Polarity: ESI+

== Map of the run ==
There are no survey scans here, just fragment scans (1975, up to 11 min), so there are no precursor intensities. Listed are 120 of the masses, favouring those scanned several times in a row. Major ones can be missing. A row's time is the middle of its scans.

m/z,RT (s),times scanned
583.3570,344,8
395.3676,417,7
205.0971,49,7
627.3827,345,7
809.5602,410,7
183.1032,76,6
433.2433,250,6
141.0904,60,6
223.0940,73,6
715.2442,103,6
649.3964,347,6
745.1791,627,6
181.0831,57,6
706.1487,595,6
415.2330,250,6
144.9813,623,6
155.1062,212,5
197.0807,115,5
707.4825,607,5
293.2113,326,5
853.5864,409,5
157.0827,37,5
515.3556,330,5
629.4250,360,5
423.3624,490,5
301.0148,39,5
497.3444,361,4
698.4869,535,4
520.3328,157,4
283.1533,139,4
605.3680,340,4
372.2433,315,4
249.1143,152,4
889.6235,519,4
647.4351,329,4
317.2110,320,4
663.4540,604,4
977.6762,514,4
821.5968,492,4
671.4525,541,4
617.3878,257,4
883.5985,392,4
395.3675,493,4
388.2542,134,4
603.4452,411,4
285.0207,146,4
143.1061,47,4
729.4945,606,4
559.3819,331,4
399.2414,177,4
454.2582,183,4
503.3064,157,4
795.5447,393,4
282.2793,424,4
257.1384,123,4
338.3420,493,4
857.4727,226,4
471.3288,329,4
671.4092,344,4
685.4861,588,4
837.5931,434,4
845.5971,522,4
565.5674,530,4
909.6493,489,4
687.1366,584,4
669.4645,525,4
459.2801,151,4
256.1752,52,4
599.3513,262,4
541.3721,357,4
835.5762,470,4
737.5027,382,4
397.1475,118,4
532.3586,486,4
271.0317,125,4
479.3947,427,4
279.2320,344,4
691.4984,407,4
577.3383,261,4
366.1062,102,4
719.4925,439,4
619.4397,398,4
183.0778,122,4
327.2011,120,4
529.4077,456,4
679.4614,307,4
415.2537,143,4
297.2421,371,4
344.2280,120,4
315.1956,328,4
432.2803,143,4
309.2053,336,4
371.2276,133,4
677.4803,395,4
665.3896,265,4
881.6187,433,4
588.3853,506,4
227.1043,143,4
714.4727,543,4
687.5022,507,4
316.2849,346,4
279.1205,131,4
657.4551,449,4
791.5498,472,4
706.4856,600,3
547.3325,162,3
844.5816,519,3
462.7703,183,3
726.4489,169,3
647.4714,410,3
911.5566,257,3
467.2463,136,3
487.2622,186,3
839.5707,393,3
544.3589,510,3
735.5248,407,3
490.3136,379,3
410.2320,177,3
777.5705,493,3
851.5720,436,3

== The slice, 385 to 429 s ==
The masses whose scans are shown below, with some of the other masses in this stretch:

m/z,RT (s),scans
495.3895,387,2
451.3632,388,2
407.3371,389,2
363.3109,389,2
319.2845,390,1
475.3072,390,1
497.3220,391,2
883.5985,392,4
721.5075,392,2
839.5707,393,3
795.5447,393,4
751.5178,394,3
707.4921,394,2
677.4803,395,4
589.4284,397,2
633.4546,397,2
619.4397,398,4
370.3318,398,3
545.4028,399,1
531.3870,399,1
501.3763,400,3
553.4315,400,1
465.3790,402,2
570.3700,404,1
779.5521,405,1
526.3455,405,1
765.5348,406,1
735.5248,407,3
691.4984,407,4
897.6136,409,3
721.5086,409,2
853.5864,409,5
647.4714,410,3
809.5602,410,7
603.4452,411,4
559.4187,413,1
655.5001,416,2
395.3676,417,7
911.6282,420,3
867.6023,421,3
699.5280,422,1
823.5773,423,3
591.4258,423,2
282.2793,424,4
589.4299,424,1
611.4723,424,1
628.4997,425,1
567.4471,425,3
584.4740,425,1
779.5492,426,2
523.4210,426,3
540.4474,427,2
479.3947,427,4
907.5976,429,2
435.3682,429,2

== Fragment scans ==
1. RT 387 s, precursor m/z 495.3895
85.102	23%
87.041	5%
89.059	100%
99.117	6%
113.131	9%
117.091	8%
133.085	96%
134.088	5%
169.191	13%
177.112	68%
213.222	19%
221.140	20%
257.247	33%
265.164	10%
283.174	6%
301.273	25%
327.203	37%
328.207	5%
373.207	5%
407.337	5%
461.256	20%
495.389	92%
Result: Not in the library, but it fragments like Laureth-5 (CCCCCCCCCCCCOCCOCCOCCOCCOCCO) offset by +88.0524 = +C4H8O2. 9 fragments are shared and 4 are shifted. Formula C26H54O8, [M+H]+. The formula is firmer than the structure.

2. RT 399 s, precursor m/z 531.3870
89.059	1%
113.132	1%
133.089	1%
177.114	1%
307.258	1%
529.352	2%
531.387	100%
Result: Composition C27H56NaO8+; not identified further. This ion alone may not settle the call.

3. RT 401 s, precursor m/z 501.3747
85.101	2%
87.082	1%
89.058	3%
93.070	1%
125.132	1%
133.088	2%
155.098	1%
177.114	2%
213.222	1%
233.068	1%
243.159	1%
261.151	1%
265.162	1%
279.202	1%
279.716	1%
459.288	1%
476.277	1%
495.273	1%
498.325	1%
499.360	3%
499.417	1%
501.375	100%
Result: Ion formula probably C26H54NaO7+. This scan alone may not settle the call.

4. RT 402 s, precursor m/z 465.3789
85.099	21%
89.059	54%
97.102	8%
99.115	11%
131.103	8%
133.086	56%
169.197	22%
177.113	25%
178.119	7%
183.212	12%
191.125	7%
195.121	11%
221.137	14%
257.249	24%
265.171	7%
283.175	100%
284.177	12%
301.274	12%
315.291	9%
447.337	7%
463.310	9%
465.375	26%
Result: Ion C25H53O7+, likely [M+H]+ of C25H52O7; structure open. Class: Organooxygen compounds. This scan alone may not settle the call.
Structure candidates for C25H52O7 [M+H]+, most likely first: CCCCCCCCCCOCC(C)OCC(C)OCC(C)OCCOCCOCCO (in silico): 0.11; none of these: 0.89

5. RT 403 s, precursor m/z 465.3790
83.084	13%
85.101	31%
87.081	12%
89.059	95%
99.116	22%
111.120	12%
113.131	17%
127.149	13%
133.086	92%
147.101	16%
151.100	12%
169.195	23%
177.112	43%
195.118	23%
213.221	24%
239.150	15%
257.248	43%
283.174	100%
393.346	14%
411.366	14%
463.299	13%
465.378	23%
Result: Ion C25H53O7+, likely [M+H]+ of C25H52O7; structure open.
Structure candidates for C25H52O7 [M+H]+, most likely first: CCCCCCCCCCCCCOCCOCCOCCOCCOCCOCCO: 0.34; CC(C)CCCCCCCCCCOCCOCCOCCOCCOCCOCCO: 0.13; none of these: 0.53

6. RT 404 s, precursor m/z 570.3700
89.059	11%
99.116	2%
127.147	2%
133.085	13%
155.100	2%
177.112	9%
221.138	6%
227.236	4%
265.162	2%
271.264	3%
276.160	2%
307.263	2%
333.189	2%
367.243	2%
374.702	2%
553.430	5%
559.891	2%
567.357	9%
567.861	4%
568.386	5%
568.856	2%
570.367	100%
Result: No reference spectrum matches. Formula: undetermined. Small ions: 127.147 C9H19+, 99.116 C7H15+, 89.059 C4H9O2+. Often a marker: 89.059 (polyethylene glycol unit); isomers are possible.

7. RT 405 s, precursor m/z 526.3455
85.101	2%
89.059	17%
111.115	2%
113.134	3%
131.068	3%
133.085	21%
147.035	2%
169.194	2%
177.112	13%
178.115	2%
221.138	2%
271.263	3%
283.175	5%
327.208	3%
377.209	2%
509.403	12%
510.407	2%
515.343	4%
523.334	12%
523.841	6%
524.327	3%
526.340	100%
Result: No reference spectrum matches. Formula: undetermined. Small ions: 169.194 C12H25+, 133.085 C6H13O3+, 89.059 C4H9O2+, 85.101 C6H13+. Often a marker: 133.085 (polyethylene glycol unit), 89.059 (polyethylene glycol unit); isomers are possible.

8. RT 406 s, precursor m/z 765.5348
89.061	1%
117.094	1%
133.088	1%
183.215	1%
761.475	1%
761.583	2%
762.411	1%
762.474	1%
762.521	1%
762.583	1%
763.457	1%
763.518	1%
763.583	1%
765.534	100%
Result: Ion formula probably C38H78NaO13+. This ion alone may not settle the call.

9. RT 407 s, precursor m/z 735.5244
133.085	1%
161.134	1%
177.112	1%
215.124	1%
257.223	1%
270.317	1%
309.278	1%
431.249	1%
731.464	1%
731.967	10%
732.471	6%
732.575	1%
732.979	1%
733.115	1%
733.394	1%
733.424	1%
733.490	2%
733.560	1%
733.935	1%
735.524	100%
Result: Ion formula probably C37H76NaO12+. This ion alone may not settle the call.

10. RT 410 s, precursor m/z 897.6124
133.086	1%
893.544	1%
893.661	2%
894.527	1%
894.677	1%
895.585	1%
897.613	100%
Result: Ion formula probably C44H90NaO16+. This ion alone may not settle the call.

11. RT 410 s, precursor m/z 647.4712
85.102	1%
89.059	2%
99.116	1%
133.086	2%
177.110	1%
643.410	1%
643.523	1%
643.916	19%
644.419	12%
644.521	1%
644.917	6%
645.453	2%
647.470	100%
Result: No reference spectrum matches. Formula: undetermined. Small ions: 133.086 C6H13O3+, 89.059 C4H9O2+.

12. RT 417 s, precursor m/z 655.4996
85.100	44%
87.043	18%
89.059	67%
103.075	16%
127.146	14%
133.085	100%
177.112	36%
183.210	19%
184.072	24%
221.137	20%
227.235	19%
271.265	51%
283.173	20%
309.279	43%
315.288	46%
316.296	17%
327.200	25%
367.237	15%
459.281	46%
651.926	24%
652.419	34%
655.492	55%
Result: Ion C34H71O11+, likely [M+H]+ of C34H70O11; structure open.

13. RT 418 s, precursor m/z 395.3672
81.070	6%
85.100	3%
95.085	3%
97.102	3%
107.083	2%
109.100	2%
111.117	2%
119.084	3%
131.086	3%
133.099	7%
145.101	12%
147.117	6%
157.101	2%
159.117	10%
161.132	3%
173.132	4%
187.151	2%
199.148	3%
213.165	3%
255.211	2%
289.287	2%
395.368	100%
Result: Ion formula probably C29H47+.
Structure candidates, most likely first: Ikshusterol, CCC(CCC(C)C1CCC2C3C(O)C=C4CC(O)CCC4(C)C3CCC12C)C(C)C as [M+H-2H2O]+: 0.19; Stigmast-4-ene-3,6-diol, CCC(CCC(C)C1CCC2C3CC(O)C4=CC(O)CCC4(C)C3CCC12C)C(C)C as [M+H-2H2O]+: 0.04; CCC(CCC(C)C1CCC2C3C=CC4=CC=CCC4(C)C3CCC12C)C(C)C as [M+H]+: 0.04; none of these: 0.73

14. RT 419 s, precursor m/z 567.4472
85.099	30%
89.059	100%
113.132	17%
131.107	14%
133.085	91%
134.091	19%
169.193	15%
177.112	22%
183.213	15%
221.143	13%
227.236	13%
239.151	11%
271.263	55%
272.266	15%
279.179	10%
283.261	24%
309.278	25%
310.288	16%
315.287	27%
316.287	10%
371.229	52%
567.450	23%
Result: Ion C30H63O9+, likely [M+H]+ of C30H62O9; structure open. Class: Organooxygen compounds.
Structure candidates for C30H62O9 [M+H]+, most likely first: CCCCCCCCCCCCCCOCCOCCOCCOCCOCCOCCOCCOCCO: 0.41; CCCCCCCCCCCCCOCCOCCOCCOCCOCCOCCOCCOCCOC: 0.08; none of these: 0.51

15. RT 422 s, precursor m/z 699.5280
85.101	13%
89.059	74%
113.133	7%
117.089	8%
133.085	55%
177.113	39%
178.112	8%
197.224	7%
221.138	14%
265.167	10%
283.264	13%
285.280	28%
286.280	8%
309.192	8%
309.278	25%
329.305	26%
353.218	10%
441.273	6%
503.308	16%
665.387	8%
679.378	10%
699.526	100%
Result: Ion formula probably C36H75O12+. This scan alone may not settle the call.

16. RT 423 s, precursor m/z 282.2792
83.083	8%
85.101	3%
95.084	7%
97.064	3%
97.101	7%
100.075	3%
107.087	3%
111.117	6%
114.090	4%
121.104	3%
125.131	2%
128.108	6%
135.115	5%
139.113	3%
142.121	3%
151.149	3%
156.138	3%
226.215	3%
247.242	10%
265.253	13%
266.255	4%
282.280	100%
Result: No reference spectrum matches. Formula: undetermined. Precursor loses NH3 to 265.253, H2O + NH3 to 247.242, C4H8 to 226.215. Small ions: 156.138 C9H18NO+, 125.131 C9H17+, 111.117 C8H15+, 97.101 C7H13+, 85.101 C6H13+.

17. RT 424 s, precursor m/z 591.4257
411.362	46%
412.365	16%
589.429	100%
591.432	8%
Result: Ion C35H59O7+, likely [M+H]+ of C35H58O7; structure open. Some main peaks are unassigned, so the spectrum may be mixed.

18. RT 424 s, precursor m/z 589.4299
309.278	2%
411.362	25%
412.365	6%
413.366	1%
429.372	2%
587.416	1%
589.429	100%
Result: Elutes with scan 14, and the two masses fit one molecule, C30H62O9, as [M+H]+ there and [M+Na]+ here. That would make the ion C30H62NaO9+.

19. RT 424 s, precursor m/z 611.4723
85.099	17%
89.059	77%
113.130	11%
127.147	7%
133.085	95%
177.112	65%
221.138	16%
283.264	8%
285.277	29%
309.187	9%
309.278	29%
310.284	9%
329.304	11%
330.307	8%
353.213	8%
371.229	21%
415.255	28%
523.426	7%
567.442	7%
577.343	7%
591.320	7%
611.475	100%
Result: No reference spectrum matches. Formula: undetermined. Small ions: 133.085 C6H13O3+, 127.147 C9H19+, 89.059 C4H9O2+. Often a marker: 133.085 (polyethylene glycol unit), 89.059 (polyethylene glycol unit); isomers are possible.

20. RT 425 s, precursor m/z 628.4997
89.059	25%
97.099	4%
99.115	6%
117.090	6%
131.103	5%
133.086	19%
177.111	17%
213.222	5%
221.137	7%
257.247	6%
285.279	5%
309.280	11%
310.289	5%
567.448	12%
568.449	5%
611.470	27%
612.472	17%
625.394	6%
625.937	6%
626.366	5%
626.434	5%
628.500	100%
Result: Composition C32H70NO10+; not identified further. This scan alone may not settle the call.

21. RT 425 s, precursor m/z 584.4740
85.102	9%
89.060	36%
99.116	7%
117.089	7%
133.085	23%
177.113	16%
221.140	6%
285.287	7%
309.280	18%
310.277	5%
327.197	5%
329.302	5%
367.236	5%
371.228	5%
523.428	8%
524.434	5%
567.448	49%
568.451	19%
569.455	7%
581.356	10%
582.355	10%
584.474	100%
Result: Appears at about the same time as scan 14, and the two masses fit one molecule, C30H62O9, as [M+H]+ there and [M+NH4]+ here. The ion is then C30H66NO9+.

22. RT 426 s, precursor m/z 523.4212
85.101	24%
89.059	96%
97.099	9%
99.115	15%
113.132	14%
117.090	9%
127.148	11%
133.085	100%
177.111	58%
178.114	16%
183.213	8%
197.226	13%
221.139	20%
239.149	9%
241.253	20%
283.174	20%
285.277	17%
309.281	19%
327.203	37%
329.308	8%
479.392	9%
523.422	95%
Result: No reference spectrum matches. Candidate ion formulas, none certain: C28H59O8+ 0.33. Small ions: 127.148 C9H19+, 113.132 C8H17+, 89.059 C4H9O2+, 85.101 C6H13+. Often a marker: 89.059 (polyethylene glycol unit); isomers are possible.

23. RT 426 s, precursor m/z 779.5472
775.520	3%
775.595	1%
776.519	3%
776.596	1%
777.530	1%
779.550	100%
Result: Ion formula probably C39H80NaO13+. This ion alone may not settle the call.

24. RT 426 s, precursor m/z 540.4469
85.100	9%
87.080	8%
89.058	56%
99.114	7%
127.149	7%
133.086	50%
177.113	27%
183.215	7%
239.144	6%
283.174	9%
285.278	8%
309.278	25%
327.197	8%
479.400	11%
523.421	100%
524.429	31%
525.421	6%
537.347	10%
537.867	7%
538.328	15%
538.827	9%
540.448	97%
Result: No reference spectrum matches. Formula: undetermined. Small ions: 133.086 C6H13O3+, 87.080 C5H11O+, 85.100 C6H13+. Often a marker: 133.086 (polyethylene glycol unit); isomers are possible.

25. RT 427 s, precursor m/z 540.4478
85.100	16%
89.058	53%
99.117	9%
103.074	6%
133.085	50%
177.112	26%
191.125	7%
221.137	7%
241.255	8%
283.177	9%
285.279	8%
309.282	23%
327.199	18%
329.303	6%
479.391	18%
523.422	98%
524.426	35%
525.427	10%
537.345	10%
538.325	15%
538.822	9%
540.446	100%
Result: Ion formula probably C28H62NO8+. This scan alone may not settle the call.

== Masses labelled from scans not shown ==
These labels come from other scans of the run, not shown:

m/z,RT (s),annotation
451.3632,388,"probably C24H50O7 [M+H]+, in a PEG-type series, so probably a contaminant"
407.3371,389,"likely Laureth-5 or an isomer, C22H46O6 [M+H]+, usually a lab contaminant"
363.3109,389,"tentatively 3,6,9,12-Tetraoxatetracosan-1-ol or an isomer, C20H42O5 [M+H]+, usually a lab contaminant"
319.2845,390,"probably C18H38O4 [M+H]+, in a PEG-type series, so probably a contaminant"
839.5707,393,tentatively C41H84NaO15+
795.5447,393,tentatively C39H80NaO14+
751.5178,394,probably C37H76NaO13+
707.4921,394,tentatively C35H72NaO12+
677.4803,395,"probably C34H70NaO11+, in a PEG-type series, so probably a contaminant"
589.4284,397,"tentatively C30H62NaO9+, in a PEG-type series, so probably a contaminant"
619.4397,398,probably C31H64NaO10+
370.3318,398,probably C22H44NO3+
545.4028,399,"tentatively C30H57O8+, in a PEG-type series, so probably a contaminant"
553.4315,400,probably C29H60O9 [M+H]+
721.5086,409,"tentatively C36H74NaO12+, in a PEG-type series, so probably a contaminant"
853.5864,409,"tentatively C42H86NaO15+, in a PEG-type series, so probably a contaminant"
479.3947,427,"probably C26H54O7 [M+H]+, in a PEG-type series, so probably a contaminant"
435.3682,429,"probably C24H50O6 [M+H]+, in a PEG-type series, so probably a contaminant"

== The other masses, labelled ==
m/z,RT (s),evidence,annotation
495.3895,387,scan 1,"probably C26H54O8 [M+H]+, in a PEG-type series, so probably a contaminant"
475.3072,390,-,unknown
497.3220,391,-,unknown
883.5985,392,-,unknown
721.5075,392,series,"likely an ethoxylated polymer, in a series with steps of C2H4O"
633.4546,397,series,"likely an ethoxylated polymer, in a series with steps of C2H4O"
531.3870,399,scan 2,probably C27H56NaO8+
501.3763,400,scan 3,"tentatively C26H54NaO7+, in a PEG-type series, so probably a contaminant"
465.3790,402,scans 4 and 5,probably C25H52O7 [M+H]+
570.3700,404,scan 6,unknown
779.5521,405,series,"likely an ethoxylated polymer, in a series with steps of C2H4O"
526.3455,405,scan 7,unknown
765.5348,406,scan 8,"tentatively C38H78NaO13+, in a PEG-type series, so probably a contaminant"
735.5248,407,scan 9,"tentatively C37H76NaO12+, in a PEG-type series, so probably a contaminant"
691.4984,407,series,"likely an ethoxylated polymer, in a series with steps of C2H4O"
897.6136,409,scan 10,"tentatively C44H90NaO16+, in a PEG-type series, so probably a contaminant"
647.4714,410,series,"likely an ethoxylated polymer, in a series with steps of C2H4O"
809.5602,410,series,"likely an ethoxylated polymer, in a series with steps of C2H4O"
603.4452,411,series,"likely an ethoxylated polymer, in a series with steps of C2H4O"
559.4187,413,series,"likely an ethoxylated polymer, in a series with steps of C2H4O"
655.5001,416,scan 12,"probably C34H70O11 [M+H]+, in a PEG-type series, so probably a contaminant"
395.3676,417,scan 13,tentatively C29H47+
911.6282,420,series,"likely an ethoxylated polymer, in a series with steps of C2H4O"
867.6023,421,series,"likely an ethoxylated polymer, in a series with steps of C2H4O"
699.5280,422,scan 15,"tentatively C36H75O12+, in a PEG-type series, so probably a contaminant"
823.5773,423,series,"likely an ethoxylated polymer, in a series with steps of C2H4O"
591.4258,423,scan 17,probably C35H58O7 [M+H]+ (the spectrum may be mixed)
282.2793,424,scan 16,unknown
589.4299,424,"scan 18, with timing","probably [M+Na]+ of the molecule that gives 567.4471 (C30H62O9), in a PEG-type series, so probably a contaminant"
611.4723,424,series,"likely an ethoxylated polymer, in a series with steps of C2H4O"
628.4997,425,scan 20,probably C32H70NO10+
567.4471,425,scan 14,"probably C30H62O9 [M+H]+, in a PEG-type series, so probably a contaminant"
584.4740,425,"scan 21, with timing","probably [M+NH4]+ of the molecule that gives 567.4471 (C30H62O9), in a PEG-type series, so probably a contaminant"
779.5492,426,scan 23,"tentatively C39H80NaO13+, in a PEG-type series, so probably a contaminant"
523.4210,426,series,"likely an ethoxylated polymer, in a series with steps of C2H4O"
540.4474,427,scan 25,tentatively C28H62NO8+
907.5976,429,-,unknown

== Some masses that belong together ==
- At 425 s, 3 masses probably come from one molecule, C30H62O9, in a PEG-type series, so probably a contaminant: 567.4471 [M+H]+, 589.4299 [M+Na]+ and 584.4740 [M+NH4]+.